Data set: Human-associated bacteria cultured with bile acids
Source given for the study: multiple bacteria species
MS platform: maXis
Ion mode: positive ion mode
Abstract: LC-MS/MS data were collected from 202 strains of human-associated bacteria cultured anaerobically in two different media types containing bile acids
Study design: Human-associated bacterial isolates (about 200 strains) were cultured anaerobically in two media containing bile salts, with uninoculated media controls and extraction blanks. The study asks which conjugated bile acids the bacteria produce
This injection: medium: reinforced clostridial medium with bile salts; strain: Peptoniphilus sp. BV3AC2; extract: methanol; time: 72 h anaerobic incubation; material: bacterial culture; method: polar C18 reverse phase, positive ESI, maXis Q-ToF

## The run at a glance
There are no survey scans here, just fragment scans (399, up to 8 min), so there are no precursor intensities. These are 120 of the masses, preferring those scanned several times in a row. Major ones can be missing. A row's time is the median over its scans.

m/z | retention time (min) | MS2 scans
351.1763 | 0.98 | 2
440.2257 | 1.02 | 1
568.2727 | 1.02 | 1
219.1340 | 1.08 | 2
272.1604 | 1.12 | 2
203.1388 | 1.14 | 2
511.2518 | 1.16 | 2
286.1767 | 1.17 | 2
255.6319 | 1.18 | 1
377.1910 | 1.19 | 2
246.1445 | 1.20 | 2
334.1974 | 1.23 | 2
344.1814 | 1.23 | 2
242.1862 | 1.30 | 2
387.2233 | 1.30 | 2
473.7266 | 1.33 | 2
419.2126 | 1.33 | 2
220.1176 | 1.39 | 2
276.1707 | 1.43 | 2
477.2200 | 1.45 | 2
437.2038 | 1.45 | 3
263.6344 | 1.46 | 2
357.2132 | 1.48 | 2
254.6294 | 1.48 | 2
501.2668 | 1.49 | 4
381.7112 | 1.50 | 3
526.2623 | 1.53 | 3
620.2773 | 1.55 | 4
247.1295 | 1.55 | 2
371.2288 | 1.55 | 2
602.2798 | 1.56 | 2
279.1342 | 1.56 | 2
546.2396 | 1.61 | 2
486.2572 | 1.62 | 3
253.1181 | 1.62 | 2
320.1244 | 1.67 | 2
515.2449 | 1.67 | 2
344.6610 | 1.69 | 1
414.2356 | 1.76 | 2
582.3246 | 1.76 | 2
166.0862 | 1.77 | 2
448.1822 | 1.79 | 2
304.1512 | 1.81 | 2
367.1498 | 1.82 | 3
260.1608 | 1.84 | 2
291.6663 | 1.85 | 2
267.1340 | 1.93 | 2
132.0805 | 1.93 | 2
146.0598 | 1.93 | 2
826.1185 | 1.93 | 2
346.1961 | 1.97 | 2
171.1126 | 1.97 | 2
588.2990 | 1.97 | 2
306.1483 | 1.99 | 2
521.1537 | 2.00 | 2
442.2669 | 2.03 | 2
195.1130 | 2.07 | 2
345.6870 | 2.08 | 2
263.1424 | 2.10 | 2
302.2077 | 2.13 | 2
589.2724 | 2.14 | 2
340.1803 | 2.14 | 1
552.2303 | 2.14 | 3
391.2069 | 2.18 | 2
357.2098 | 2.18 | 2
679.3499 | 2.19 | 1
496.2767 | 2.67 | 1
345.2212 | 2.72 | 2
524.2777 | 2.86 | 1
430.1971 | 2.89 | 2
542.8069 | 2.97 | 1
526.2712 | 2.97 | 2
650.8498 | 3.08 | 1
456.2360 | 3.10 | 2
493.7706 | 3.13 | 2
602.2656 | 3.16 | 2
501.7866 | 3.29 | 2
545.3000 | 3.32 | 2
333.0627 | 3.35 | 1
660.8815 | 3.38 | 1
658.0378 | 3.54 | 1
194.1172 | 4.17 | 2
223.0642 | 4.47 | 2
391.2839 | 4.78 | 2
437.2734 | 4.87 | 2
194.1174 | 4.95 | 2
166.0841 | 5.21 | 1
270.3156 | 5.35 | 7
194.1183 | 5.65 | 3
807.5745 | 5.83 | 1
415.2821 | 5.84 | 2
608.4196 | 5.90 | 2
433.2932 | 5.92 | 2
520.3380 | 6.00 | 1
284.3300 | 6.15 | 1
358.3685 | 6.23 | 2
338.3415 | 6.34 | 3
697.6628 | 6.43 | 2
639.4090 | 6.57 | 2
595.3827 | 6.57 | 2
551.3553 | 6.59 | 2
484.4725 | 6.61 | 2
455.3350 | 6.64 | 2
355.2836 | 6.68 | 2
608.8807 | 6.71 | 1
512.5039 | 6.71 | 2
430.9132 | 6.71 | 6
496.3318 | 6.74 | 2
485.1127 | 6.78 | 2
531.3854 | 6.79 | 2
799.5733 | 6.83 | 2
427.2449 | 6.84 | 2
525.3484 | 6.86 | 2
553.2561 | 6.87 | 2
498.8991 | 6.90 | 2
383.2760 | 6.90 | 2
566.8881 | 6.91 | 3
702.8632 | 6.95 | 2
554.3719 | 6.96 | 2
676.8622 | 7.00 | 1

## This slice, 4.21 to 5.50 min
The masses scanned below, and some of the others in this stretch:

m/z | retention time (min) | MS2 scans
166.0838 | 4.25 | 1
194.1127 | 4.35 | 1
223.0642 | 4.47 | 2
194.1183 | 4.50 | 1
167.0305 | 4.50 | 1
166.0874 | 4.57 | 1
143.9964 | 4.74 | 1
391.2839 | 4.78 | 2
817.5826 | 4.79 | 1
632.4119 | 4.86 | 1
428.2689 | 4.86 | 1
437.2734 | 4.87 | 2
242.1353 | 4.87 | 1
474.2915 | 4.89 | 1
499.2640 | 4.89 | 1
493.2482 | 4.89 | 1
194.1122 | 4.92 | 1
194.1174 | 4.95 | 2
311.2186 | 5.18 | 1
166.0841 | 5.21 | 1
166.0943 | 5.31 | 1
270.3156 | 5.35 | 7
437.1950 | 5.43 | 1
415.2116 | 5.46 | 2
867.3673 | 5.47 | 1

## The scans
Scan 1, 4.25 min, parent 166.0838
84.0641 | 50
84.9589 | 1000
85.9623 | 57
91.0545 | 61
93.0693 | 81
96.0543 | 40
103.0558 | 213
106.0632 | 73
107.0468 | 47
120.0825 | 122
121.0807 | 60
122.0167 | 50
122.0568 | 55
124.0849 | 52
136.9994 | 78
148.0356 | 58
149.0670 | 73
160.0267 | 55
Small ions: 93.0693 C7H9+. No formula scored well. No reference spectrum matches.

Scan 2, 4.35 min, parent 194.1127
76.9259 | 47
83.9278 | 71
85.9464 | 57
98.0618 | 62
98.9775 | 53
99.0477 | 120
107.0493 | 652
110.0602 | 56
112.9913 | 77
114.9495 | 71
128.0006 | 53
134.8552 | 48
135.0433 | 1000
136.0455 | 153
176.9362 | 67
No formula scored well. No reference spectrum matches.

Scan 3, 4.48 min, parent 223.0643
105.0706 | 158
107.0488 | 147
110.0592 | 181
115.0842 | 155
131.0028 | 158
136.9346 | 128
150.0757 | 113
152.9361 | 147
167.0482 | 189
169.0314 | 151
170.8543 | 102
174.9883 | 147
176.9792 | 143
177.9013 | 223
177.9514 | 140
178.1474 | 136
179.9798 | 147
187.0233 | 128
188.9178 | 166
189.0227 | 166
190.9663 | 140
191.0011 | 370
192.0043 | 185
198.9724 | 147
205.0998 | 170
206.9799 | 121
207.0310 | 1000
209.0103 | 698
Tentative composition C9H19S3+. A better scan would help confirm this. Much of the strong signal is not assigned to this ion.

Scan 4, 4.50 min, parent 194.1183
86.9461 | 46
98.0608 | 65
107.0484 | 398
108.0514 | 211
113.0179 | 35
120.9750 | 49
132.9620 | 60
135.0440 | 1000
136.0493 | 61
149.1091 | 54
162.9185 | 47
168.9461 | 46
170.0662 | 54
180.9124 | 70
Composition C11H16NO2+; not identified further. A better scan would help confirm this.
Peak assignments:
135.0440: C8H7O2+ (C3H9N lost)
107.0484: C7H7O+ (C4H9NO lost)
98.0608: C5H8NO+ (C6H8O lost)
Possible structures (probability):
(4-carboxyphenyl)methyl-trimethylazanium, C[N+](C)(C)Cc1ccc(C(=O)O)cc1 as [M]+ 0.13
2-phenyl-2-(trimethylazaniumyl)acetate, C[N+](C)(C)C(C(=O)[O-])c1ccccc1 as [M+H]+ 0.03
C[N+](C)(C)CC(=O)c1ccc(O)cc1 as [M]+ (in silico) 0.03
other 0.81

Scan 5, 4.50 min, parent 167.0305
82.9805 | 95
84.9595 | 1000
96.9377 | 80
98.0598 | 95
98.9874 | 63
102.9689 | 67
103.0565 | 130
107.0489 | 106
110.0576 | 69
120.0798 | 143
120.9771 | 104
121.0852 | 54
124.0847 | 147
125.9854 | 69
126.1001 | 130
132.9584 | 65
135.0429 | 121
Reads as inorganic or metal-containing ion. A better scan would help confirm this.

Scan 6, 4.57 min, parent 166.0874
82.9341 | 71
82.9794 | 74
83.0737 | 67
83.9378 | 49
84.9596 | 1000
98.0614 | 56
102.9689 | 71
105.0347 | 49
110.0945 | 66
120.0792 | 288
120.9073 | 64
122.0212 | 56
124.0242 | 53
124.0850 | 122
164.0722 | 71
Composition C9H12NO2+; not identified further. A better scan would help confirm this. Much of the strong signal is not assigned to this ion.

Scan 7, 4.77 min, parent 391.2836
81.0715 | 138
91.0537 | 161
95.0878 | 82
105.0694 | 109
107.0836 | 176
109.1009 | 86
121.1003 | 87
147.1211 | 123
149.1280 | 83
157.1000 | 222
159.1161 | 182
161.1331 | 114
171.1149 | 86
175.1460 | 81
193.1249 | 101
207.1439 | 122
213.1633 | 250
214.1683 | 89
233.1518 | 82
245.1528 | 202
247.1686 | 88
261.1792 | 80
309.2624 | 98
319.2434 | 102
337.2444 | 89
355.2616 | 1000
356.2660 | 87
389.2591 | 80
Likely formula C24H38O4 ([M+H]+, ion C24H39O4+). Likely class: Steroids and steroid derivatives.
Peak assignments:
355.2616: C24H35O2+ (2 H2O lost)
319.2434: C24H31+
247.1686: C16H23O2+ (C8H16O2 lost)
245.1528: C16H21O2+ (C8H18O2 lost)
213.1633: C16H21+ (C8H18O4 lost)
161.1331: C12H17+
159.1161: C12H15+
121.1003: C9H13+
109.1009: C8H13+
105.0694: C8H9+
91.0537: C7H7+
Possible structures (probability):
3a,7k-chenodeoxy-cholic-acid, CC(CCC(=O)O)C1CCC2C3C(=O)CC4CC(O)CCC4(C)C3CCC12C as [M+H]+ 0.07
7alpha-hydroxy-3-oxo-5beta-cholan-24-oate, CC(CCC(=O)O)C1CCC2C3C(O)CC4CC(=O)CCC4(C)C3CCC12C as [M+H]+ 0.04
12alpha-hydroxy-3-oxo-5beta-cholan-24-oate, CC(CCC(=O)O)C1CCC2C3CCC4CC(=O)CCC4(C)C3CC(O)C12C as [M+H]+ 0.04
Muricholic acid, CC(CCC(=O)O)C1CCC2C3C(O)C(O)C4CC(O)CCC4(C)C3CCC12C as [M+H-H2O]+ 0.04
other 0.81

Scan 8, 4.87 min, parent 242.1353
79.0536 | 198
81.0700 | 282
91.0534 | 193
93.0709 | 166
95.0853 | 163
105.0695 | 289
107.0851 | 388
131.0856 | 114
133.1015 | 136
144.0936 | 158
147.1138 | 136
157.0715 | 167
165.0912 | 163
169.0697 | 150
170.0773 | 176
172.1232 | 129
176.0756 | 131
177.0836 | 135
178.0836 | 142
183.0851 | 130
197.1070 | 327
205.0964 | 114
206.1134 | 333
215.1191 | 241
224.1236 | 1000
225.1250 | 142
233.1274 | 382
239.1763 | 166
Precursor loses H2O to 224.1236, 2 H2O to 206.1134. No formula scored well. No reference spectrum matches.

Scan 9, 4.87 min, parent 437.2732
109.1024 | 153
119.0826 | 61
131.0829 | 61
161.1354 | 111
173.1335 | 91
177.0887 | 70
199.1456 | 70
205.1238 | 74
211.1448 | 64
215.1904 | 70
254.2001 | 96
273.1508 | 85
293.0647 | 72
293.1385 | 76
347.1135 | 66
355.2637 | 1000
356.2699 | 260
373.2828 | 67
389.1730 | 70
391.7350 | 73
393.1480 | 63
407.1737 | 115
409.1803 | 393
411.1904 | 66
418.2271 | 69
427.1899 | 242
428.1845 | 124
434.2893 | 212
Tentative composition C25H41O4S+.

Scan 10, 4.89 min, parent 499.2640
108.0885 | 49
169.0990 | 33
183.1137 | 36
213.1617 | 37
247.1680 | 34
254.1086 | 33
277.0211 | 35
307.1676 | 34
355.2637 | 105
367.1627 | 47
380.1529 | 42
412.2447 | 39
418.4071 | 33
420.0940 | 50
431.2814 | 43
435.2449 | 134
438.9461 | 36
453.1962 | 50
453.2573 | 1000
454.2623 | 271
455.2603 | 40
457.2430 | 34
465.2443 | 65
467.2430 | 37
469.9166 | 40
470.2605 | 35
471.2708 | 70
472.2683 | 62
Tentative composition C27H40NaO7+. A better scan would help confirm this.

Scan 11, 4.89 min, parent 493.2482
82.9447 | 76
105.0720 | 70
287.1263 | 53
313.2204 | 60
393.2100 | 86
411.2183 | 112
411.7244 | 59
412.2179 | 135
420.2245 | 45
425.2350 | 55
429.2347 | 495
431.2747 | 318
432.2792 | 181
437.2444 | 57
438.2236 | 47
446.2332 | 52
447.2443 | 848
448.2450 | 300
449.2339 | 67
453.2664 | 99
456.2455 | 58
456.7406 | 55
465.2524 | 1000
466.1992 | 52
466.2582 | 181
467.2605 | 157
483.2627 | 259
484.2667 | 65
Precursor loses CO to 465.2524, CH2O2 to 447.2443. Candidate ion formulas, none certain: C32H33N2O3+ 0.65. The first would be C32H32N2O3 as [M+H]+. Assuming C32H33N2O3+: assigned ions: 465.2524 C31H33N2O2+, 447.2443 C31H31N2O+, 429.2347 C31H29N2+. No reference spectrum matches.

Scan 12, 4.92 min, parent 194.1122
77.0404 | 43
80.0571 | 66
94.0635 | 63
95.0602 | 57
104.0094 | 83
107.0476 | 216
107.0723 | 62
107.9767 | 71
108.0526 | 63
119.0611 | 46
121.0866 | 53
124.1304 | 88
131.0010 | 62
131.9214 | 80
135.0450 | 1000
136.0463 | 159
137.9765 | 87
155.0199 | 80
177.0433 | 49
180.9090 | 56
Small ions: 121.0866 C5H13O3+. No formula scored well. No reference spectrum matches.

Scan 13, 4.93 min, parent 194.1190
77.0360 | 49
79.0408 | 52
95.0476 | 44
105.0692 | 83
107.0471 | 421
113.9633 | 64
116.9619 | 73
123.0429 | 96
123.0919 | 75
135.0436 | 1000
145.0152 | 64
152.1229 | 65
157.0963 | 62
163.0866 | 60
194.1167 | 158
Tentative composition C11H16NO2+. A better scan would help confirm this.
Peak assignments:
194.1167: precursor
135.0436: C8H7O2+ (C3H9N lost)
105.0692: C8H9+ (C3H7NO2 lost)
Possible structures for C11H16NO2 [M]+ (probability):
(4-carboxyphenyl)methyl-trimethylazanium, C[N+](C)(C)Cc1ccc(C(=O)O)cc1 0.19
other 0.81

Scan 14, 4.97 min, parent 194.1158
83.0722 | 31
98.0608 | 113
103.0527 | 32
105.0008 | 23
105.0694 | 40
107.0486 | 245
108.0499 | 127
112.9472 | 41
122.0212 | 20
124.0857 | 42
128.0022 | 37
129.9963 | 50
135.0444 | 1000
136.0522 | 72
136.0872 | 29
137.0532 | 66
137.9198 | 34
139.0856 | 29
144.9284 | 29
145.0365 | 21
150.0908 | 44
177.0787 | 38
Likely formula C11H15NO2 ([M+H]+, ion C11H16NO2+).
Peak assignments:
150.0908: C9H12NO+ (C2H4O lost)
135.0444: C8H7O2+ (C3H9N lost)
107.0486: C7H7O+ (C4H9NO lost)
98.0608: C5H8NO+ (C6H8O lost)

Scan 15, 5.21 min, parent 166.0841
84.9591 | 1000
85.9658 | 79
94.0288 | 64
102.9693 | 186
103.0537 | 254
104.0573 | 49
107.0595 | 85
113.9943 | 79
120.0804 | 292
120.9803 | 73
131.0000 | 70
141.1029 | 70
Small ions: 120.0804 C8H10N+, 107.0595 C6H7N2+, 103.0537 C8H7+. No formula scored well. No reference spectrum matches.

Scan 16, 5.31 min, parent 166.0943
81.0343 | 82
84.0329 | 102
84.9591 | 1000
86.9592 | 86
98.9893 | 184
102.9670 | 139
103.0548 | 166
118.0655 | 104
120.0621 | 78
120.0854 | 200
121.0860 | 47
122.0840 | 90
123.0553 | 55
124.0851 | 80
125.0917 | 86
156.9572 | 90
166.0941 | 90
No formula scored well. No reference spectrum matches.

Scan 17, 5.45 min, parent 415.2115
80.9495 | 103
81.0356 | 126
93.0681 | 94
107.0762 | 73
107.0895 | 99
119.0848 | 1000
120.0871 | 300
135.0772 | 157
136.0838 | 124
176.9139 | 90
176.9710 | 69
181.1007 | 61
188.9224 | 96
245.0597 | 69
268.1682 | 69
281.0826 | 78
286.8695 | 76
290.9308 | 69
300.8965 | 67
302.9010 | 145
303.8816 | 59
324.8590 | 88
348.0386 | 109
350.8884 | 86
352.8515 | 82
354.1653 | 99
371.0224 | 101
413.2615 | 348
Tentative composition C24H31O6+. Much of the strong signal is not assigned to this ion.

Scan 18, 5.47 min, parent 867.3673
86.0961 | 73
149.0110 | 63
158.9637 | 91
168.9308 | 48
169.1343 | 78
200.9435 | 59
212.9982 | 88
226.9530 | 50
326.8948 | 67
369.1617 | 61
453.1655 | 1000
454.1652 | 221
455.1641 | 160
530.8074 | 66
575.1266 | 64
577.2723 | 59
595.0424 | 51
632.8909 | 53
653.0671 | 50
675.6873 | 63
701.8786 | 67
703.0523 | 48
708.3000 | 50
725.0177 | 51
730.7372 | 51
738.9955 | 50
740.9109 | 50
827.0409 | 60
Small ions: 169.1343 C9H17N2O+, 86.0961 C5H12N+. No formula scored well. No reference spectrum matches.

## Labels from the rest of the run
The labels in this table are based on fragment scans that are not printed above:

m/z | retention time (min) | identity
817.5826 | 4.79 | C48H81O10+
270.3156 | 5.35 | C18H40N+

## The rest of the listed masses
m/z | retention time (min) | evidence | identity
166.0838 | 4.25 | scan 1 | unknown
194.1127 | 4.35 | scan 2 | unknown
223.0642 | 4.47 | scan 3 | tentatively C9H19S3+ (the spectrum may be mixed)
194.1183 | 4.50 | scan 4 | probably C11H16NO2+
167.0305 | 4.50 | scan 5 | probably an inorganic or metal-containing ion
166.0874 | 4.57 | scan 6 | probably C9H12NO2+ (the spectrum may be mixed)
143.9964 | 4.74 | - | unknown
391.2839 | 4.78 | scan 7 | probably C24H38O4 [M+H]+
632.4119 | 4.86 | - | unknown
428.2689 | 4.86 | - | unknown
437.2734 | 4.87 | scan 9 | tentatively C25H41O4S+
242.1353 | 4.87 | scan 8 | unknown
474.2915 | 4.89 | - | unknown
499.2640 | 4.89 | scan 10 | tentatively C27H40NaO7+
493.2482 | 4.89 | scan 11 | unknown
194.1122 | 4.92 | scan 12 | unknown
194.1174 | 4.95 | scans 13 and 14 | probably C11H15NO2 [M+H]+
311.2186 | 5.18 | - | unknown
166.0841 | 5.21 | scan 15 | unknown
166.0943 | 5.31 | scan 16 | unknown
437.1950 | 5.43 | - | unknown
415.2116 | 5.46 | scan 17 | tentatively C24H31O6+ (the spectrum may be mixed)
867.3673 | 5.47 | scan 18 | unknown